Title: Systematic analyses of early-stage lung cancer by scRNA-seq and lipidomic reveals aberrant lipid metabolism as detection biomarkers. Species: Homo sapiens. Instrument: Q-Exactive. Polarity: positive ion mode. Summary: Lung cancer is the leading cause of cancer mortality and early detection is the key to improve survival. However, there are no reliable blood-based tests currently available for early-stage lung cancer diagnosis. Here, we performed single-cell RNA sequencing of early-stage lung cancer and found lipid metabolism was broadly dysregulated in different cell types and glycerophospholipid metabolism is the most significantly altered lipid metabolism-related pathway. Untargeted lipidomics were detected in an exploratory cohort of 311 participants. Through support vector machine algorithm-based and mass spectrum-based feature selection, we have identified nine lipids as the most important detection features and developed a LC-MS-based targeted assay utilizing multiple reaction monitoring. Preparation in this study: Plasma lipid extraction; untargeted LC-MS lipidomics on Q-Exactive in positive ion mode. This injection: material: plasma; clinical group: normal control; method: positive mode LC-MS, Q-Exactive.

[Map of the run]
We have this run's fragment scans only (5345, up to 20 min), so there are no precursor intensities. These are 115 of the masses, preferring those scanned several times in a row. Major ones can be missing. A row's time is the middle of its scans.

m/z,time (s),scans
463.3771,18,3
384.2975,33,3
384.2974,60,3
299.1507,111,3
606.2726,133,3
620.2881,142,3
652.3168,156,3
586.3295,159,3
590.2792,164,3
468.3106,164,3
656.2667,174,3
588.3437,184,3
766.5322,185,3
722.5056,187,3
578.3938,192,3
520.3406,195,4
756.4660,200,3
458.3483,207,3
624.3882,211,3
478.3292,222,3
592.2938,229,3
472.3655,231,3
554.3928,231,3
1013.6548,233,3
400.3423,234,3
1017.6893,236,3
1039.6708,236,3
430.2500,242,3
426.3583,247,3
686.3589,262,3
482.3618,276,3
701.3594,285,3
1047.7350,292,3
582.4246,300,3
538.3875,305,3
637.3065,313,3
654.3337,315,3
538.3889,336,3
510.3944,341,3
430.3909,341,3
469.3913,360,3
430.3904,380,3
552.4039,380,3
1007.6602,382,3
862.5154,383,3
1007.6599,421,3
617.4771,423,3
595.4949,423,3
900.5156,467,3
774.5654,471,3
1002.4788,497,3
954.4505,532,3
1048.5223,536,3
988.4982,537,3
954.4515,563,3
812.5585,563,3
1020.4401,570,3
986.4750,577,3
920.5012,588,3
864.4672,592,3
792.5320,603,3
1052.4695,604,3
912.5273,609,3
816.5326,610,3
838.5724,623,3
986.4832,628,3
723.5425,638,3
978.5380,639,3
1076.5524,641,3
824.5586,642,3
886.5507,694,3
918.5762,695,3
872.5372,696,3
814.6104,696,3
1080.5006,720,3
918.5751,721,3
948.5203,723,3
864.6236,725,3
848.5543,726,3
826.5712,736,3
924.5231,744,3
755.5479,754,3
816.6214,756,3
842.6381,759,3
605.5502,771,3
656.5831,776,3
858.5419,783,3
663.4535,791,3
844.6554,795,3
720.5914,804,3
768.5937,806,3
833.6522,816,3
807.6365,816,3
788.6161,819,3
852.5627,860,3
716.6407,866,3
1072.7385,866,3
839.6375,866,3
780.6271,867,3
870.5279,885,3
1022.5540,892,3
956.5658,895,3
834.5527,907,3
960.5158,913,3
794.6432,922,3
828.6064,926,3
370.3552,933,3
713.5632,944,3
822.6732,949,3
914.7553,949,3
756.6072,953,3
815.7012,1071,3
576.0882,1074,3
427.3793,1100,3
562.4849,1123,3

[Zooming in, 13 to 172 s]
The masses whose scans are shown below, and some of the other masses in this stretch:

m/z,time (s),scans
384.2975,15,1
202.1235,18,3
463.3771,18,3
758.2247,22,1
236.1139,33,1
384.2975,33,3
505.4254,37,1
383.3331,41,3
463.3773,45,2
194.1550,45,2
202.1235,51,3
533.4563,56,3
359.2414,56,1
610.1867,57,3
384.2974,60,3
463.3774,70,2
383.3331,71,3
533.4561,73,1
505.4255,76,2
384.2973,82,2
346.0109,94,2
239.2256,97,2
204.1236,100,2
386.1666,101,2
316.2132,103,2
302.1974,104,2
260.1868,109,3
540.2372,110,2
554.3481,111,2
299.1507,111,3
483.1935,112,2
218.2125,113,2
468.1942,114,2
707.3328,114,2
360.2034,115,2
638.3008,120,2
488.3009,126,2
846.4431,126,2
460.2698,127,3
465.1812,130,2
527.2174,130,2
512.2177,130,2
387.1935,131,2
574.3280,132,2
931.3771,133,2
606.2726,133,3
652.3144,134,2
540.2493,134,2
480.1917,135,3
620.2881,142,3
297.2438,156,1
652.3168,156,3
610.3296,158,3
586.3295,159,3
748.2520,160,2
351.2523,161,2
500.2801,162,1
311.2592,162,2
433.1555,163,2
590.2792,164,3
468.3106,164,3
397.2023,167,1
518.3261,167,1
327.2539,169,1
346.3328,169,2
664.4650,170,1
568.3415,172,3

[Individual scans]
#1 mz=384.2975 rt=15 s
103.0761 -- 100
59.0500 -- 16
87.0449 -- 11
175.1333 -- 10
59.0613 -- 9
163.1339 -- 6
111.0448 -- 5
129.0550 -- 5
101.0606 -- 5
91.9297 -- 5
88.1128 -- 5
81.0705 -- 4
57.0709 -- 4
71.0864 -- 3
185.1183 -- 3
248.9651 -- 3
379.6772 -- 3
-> Fragments with one fitting formula: 163.1339 C8H19O3+, 87.0449 C4H7O2+, 59.0613 C2H7N2+, 59.0500 C3H7O+. Tentative formulas, best first: C19H38N5O3+, score 0.14. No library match.

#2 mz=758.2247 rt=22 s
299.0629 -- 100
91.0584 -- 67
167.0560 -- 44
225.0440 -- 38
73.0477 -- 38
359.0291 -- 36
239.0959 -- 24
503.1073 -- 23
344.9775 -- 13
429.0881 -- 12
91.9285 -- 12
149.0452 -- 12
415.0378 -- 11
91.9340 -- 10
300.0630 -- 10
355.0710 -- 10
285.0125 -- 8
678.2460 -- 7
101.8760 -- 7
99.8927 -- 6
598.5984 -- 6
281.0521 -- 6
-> Reads as siloxane background ion. (p = 0.95)

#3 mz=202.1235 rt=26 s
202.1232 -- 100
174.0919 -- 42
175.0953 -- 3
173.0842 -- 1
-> [M+H]+ of C13H15NO; best candidate, uncertain: 6-ethoxy-2,4-dimethylquinoline, CCOc1ccc2nc(C)cc(C)c2c1. (p = 0.67). Class: Quinolines and derivatives.
Peak formulas, by exact mass: m/z 202.1232 C13H16NO+ precursor; m/z 174.0919 C11H12NO+ loss of C2H4
Possible structures for C13H15NO [M+H]+ (probability): 67% 6-ethoxy-2,4-dimethylquinoline, CCOc1ccc2nc(C)cc(C)c2c1; 33% none of these

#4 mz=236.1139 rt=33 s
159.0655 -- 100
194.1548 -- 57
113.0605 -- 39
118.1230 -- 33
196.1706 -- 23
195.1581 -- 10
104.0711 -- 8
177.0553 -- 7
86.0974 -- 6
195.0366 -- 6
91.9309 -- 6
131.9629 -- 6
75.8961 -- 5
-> Tentative composition C9H18NO6+. (p = 0.72).
Peak formulas, by exact mass: m/z 159.0655 C7H11O4+ loss of C2H7NO2; m/z 113.0605 C6H9O2+

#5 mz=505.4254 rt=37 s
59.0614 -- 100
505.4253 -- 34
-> Composition C30H58NaO4+; not identified further. Another ion of the same compound would help confirm this. Some main peaks are unassigned, so the spectrum may be mixed.

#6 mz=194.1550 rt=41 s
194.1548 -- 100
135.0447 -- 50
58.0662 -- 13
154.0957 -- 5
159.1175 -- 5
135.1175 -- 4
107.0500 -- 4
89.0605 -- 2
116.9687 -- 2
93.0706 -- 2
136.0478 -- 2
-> C12H20NO+; most likely C12H19NO as [M+H]+. No structure assigned.

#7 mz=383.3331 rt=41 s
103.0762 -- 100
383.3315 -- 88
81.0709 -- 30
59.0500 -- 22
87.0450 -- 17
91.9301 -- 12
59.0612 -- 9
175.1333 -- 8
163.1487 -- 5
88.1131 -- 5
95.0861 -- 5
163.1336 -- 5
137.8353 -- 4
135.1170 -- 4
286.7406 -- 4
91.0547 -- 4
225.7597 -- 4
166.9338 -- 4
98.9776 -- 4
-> Fragments with one fitting formula: 163.1487 C12H19+, 87.0450 C4H7O2+, 81.0709 C6H9+, 59.0612 C2H7N2+, 59.0500 C3H7O+. No confident formula. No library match.

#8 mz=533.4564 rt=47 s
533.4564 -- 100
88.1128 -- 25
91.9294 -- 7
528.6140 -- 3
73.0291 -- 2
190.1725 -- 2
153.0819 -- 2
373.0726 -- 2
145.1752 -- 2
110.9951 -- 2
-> Composition C32H62NaO4+; not identified further. Another ion of the same compound would help confirm this.

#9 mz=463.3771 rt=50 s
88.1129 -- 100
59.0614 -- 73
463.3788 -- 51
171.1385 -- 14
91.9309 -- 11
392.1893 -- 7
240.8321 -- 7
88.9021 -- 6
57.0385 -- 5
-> Composition C27H52NaO4+; not identified further. Another ion of the same compound would help confirm this. Some main peaks are unassigned, so the spectrum may be mixed.

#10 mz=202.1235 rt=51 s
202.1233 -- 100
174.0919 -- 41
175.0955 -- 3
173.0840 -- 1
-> [M+H]+ of C13H15NO; best candidate, uncertain: 6-ethoxy-2,4-dimethylquinoline, CCOc1ccc2nc(C)cc(C)c2c1. (p = 0.67). Class: Quinolines and derivatives.
Peak formulas, by exact mass: m/z 202.1233 C13H16NO+ precursor; m/z 174.0919 C11H12NO+ loss of C2H4
Possible structures for C13H15NO [M+H]+ (probability): 67% 6-ethoxy-2,4-dimethylquinoline, CCOc1ccc2nc(C)cc(C)c2c1; 33% none of these

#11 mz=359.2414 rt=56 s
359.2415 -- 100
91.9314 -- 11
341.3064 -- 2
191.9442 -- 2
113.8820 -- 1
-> Composition C17H36NaO6+; not identified further. Another ion of the same compound would help confirm this.

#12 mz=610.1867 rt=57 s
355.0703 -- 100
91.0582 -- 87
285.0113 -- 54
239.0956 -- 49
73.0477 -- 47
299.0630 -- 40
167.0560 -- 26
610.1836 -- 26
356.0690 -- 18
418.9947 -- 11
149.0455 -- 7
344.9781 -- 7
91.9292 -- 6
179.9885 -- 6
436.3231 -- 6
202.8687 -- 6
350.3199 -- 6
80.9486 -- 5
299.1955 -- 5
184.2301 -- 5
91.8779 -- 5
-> Reads as siloxane background ion. (p = 0.95)

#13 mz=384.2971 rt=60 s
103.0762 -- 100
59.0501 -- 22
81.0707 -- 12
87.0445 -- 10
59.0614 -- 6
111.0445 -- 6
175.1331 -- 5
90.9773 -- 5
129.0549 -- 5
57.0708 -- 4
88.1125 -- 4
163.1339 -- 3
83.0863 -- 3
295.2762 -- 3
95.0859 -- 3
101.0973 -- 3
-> Fragments with one fitting formula: 87.0445 C4H7O2+, 81.0707 C6H9+, 59.0614 C2H7N2+, 59.0501 C3H7O+. Tentative formulas, best first: C19H38N5O3+, score 0.12. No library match.

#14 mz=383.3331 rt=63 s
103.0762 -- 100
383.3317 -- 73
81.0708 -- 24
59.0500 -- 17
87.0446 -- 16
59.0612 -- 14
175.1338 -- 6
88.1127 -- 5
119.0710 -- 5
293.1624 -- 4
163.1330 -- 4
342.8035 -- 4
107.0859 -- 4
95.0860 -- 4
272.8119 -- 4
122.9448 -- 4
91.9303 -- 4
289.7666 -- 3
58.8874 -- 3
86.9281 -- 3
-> Tentative composition C27H43O+. This scan alone may not settle the call. Some main peaks are unassigned, so the spectrum may be mixed.

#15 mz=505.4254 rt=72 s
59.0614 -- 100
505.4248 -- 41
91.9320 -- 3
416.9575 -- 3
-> Composition C30H58NaO4+; not identified further. Another ion of the same compound would help confirm this. Some main peaks are unassigned, so the spectrum may be mixed.

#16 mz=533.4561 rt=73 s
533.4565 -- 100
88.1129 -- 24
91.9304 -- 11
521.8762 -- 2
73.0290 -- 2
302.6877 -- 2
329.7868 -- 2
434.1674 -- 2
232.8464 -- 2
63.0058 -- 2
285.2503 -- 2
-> Composition C32H62NaO4+; not identified further. Another ion of the same compound would help confirm this.

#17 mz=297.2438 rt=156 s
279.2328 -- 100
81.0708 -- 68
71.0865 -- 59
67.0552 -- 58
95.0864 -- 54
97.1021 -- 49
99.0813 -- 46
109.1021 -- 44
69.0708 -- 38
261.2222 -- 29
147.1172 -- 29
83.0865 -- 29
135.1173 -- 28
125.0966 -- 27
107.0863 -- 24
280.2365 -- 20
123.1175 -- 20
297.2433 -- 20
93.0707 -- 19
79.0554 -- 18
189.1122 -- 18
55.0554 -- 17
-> Composition C18H33O3+; not identified further. (p = 1.00).
Peak formulas, by exact mass: m/z 297.2433 C18H33O3+ precursor; m/z 279.2328 C18H31O2+ loss of H2O; m/z 261.2222 C18H29O+ loss of 2 H2O; m/z 147.1172 C11H15+; m/z 135.1173 C10H15+; m/z 125.0966 C8H13O+; m/z 123.1175 C9H15+; m/z 109.1021 C8H13+; m/z 107.0863 C8H11+; m/z 99.0813 C6H11O+; m/z 97.1021 C7H13+; m/z 95.0864 C7H11+; m/z 93.0707 C7H9+; m/z 83.0865 C6H11+; m/z 81.0708 C6H9+; m/z 79.0554 C6H7+; m/z 71.0865 C5H11+; m/z 69.0708 C5H9+; m/z 67.0552 C5H7+; m/z 55.0554 C4H7+

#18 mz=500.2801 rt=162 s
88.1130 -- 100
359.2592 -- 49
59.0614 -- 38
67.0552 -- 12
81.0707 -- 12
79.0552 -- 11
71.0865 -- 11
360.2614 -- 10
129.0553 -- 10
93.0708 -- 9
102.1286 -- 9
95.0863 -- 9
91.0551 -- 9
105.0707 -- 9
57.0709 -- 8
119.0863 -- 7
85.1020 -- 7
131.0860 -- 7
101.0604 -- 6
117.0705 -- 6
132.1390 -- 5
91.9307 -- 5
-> Level 3: LPE 20:5 | C25H42NO7P | [M+H]+.
Peak formulas, by exact mass: m/z 359.2592 C23H35O3+; m/z 132.1390 C7H18NO+; m/z 131.0860 C10H11+; m/z 129.0553 C6H9O3+; m/z 119.0863 C9H11+; m/z 117.0705 C9H9+; m/z 105.0707 C8H9+; m/z 102.1286 C6H16N+; m/z 101.0604 C5H9O2+; m/z 95.0863 C7H11+; m/z 93.0708 C7H9+; m/z 91.0551 C7H7+; m/z 88.1130 C5H14N+; m/z 85.1020 C6H13+; m/z 81.0707 C6H9+; m/z 79.0552 C6H7+; m/z 71.0865 C5H11+; m/z 67.0552 C5H7+; m/z 57.0709 C4H9+

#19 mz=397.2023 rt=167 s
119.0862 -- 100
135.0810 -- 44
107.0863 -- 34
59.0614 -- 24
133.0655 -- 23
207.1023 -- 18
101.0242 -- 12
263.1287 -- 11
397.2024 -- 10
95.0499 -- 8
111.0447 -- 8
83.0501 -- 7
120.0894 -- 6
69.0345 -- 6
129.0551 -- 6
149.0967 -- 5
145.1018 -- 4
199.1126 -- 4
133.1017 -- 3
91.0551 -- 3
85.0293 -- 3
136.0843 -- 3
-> Tentative composition C24H29O5+. (p = 0.74).
Peak formulas, by exact mass: m/z 397.2024 C24H29O5+ precursor; m/z 263.1287 C15H19O4+; m/z 207.1023 C12H15O3+; m/z 149.0967 C10H13O+; m/z 135.0810 C9H11O+; m/z 133.0655 C9H9O+; m/z 129.0551 C6H9O3+; m/z 119.0862 C9H11+; m/z 111.0447 C6H7O2+; m/z 107.0863 C8H11+; m/z 101.0242 C4H5O3+; m/z 95.0499 C6H7O+; m/z 83.0501 C5H7O+; m/z 69.0345 C4H5O+

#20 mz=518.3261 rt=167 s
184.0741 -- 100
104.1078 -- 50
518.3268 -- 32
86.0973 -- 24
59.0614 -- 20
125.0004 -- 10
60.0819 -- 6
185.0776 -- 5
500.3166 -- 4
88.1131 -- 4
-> Fragments are those of a lysophosphatidylcholine. Mass fits LPC 18:3, C26H48NO7P, as [M+H]+.
Peak formulas, by exact mass: m/z 518.3268 C26H49NO7P+ precursor; m/z 500.3166 C26H47NO6P+ loss of H2O; m/z 125.0004 C2H6O4P+; m/z 104.1078 C5H14NO+; m/z 86.0973 C5H12N+; m/z 60.0819 C3H10N+

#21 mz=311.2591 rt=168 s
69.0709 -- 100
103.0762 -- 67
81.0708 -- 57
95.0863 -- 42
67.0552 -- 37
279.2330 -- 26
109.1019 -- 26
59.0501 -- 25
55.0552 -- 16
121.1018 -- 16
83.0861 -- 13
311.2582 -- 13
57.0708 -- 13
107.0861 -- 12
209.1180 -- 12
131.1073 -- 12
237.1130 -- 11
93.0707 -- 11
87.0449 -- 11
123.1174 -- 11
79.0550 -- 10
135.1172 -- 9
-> Composition C19H35O3+; not identified further. (p = 0.99).
Peak formulas, by exact mass: m/z 311.2582 C19H35O3+ precursor; m/z 279.2330 C18H31O2+ loss of CH4O; m/z 135.1172 C10H15+; m/z 131.1073 C7H15O2+; m/z 123.1174 C9H15+; m/z 121.1018 C9H13+; m/z 109.1019 C8H13+; m/z 107.0861 C8H11+; m/z 103.0762 C5H11O2+; m/z 95.0863 C7H11+; m/z 93.0707 C7H9+; m/z 87.0449 C4H7O2+; m/z 83.0861 C6H11+; m/z 81.0708 C6H9+; m/z 79.0550 C6H7+; m/z 69.0709 C5H9+; m/z 67.0552 C5H7+; m/z 59.0501 C3H7O+; m/z 57.0708 C4H9+; m/z 55.0552 C4H7+

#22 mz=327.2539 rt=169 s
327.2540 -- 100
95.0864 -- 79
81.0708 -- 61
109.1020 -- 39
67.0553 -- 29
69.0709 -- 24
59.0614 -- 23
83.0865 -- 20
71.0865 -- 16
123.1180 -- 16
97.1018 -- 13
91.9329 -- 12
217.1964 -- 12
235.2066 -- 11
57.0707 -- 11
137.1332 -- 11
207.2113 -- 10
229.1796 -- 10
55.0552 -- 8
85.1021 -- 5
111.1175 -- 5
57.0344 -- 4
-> C19H35O4+; most likely C19H34O4 as [M+H]+. No structure assigned. (p = 0.89).
Peak formulas, by exact mass: m/z 327.2540 C19H35O4+ precursor; m/z 235.2066 C16H27O+ loss of C3H8O3; m/z 217.1964 C16H25+; m/z 207.2113 C15H27+; m/z 137.1332 C10H17+; m/z 123.1180 C9H15+; m/z 111.1175 C8H15+; m/z 109.1020 C8H13+; m/z 97.1018 C7H13+; m/z 95.0864 C7H11+; m/z 85.1021 C6H13+; m/z 83.0865 C6H11+; m/z 81.0708 C6H9+; m/z 71.0865 C5H11+; m/z 69.0709 C5H9+; m/z 67.0553 C5H7+; m/z 57.0707 C4H9+; m/z 57.0344 C3H5O+; m/z 55.0552 C4H7+

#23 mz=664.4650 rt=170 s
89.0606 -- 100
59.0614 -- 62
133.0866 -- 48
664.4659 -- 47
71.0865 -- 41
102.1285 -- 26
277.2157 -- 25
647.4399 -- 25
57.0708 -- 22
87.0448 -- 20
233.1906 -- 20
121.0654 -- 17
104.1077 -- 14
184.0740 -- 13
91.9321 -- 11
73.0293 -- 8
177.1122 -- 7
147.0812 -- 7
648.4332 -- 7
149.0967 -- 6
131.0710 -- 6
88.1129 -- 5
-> Composition C34H66NO11+; not identified further. (p = 0.99).
Peak formulas, by exact mass: m/z 664.4659 C34H66NO11+ precursor; m/z 648.4332 C33H62NO11+ loss of CH4; m/z 647.4399 C34H63O11+ loss of NH3; m/z 233.1906 C16H25O+; m/z 177.1122 C8H17O4+; m/z 149.0967 C10H13O+; m/z 147.0812 C10H11O+; m/z 133.0866 C6H13O3+; m/z 131.0710 C6H11O3+; m/z 121.0654 C8H9O+; m/z 89.0606 C4H9O2+; m/z 87.0448 C4H7O2+; m/z 73.0293 C3H5O2+; m/z 71.0865 C5H11+; m/z 57.0708 C4H9+

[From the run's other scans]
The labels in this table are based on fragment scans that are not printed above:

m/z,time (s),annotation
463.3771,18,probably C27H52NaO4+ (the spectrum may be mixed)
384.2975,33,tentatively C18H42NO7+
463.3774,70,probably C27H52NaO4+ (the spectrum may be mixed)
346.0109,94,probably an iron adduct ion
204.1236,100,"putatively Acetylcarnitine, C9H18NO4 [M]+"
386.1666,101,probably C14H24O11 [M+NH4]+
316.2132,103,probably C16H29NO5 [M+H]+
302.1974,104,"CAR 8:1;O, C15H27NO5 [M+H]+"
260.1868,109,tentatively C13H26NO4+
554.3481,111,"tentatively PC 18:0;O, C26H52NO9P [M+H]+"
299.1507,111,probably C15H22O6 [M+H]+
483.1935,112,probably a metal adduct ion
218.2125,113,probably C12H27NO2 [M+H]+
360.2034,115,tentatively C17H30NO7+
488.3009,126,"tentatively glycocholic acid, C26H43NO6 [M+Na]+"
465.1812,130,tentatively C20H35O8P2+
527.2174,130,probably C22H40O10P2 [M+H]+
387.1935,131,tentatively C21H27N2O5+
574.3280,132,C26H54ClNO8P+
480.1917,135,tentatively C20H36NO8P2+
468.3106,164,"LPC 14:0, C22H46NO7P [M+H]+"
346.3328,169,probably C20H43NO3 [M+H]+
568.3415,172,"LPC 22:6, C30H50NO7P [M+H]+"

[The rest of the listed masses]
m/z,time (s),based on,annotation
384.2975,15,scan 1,no label
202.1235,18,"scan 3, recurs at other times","tentatively 6-ethoxy-2,4-dimethylquinoline, C13H15NO [M+H]+ (perhaps background, or a peak's tail)"
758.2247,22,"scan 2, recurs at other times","probably a siloxane background ion (perhaps background, or a peak's tail)"
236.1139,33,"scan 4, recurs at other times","tentatively C9H18NO6+ (perhaps background, or a peak's tail)"
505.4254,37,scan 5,probably C30H58NaO4+ (the spectrum may be mixed)
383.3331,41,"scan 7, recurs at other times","no label (perhaps background, or a peak's tail)"
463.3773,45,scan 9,probably C27H52NaO4+ (the spectrum may be mixed)
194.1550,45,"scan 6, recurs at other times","probably C12H19NO [M+H]+ (perhaps background, or a peak's tail)"
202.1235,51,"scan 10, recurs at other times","tentatively 6-ethoxy-2,4-dimethylquinoline, C13H15NO [M+H]+ (perhaps background, or a peak's tail)"
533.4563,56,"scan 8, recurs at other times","probably C32H62NaO4+ (perhaps background, or a peak's tail)"
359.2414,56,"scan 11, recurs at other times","probably C17H36NaO6+ (perhaps background, or a peak's tail)"
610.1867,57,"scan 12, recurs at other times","probably a siloxane background ion (perhaps background, or a peak's tail)"
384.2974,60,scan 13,no label
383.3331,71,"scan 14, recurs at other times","tentatively C27H43O+ (the spectrum may be mixed) (perhaps background, or a peak's tail)"
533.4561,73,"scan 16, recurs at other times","probably C32H62NaO4+ (perhaps background, or a peak's tail)"
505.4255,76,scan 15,probably C30H58NaO4+ (the spectrum may be mixed)
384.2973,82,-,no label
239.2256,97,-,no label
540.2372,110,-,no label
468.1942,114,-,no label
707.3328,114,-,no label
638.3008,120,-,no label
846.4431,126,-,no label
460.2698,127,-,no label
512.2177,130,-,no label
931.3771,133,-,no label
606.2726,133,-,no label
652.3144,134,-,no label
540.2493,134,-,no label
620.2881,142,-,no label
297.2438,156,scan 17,C18H33O3+
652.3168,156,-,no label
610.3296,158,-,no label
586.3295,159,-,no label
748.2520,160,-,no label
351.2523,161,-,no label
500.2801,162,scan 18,"LPE 20:5, C25H42NO7P [M+H]+"
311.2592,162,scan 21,C19H35O3+
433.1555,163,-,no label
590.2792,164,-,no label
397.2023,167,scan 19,tentatively C24H29O5+
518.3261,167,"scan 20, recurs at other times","LPC 18:3, C26H48NO7P [M+H]+ (perhaps background, or a peak's tail)"
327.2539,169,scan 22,probably C19H34O4 [M+H]+
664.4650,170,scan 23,C34H66NO11+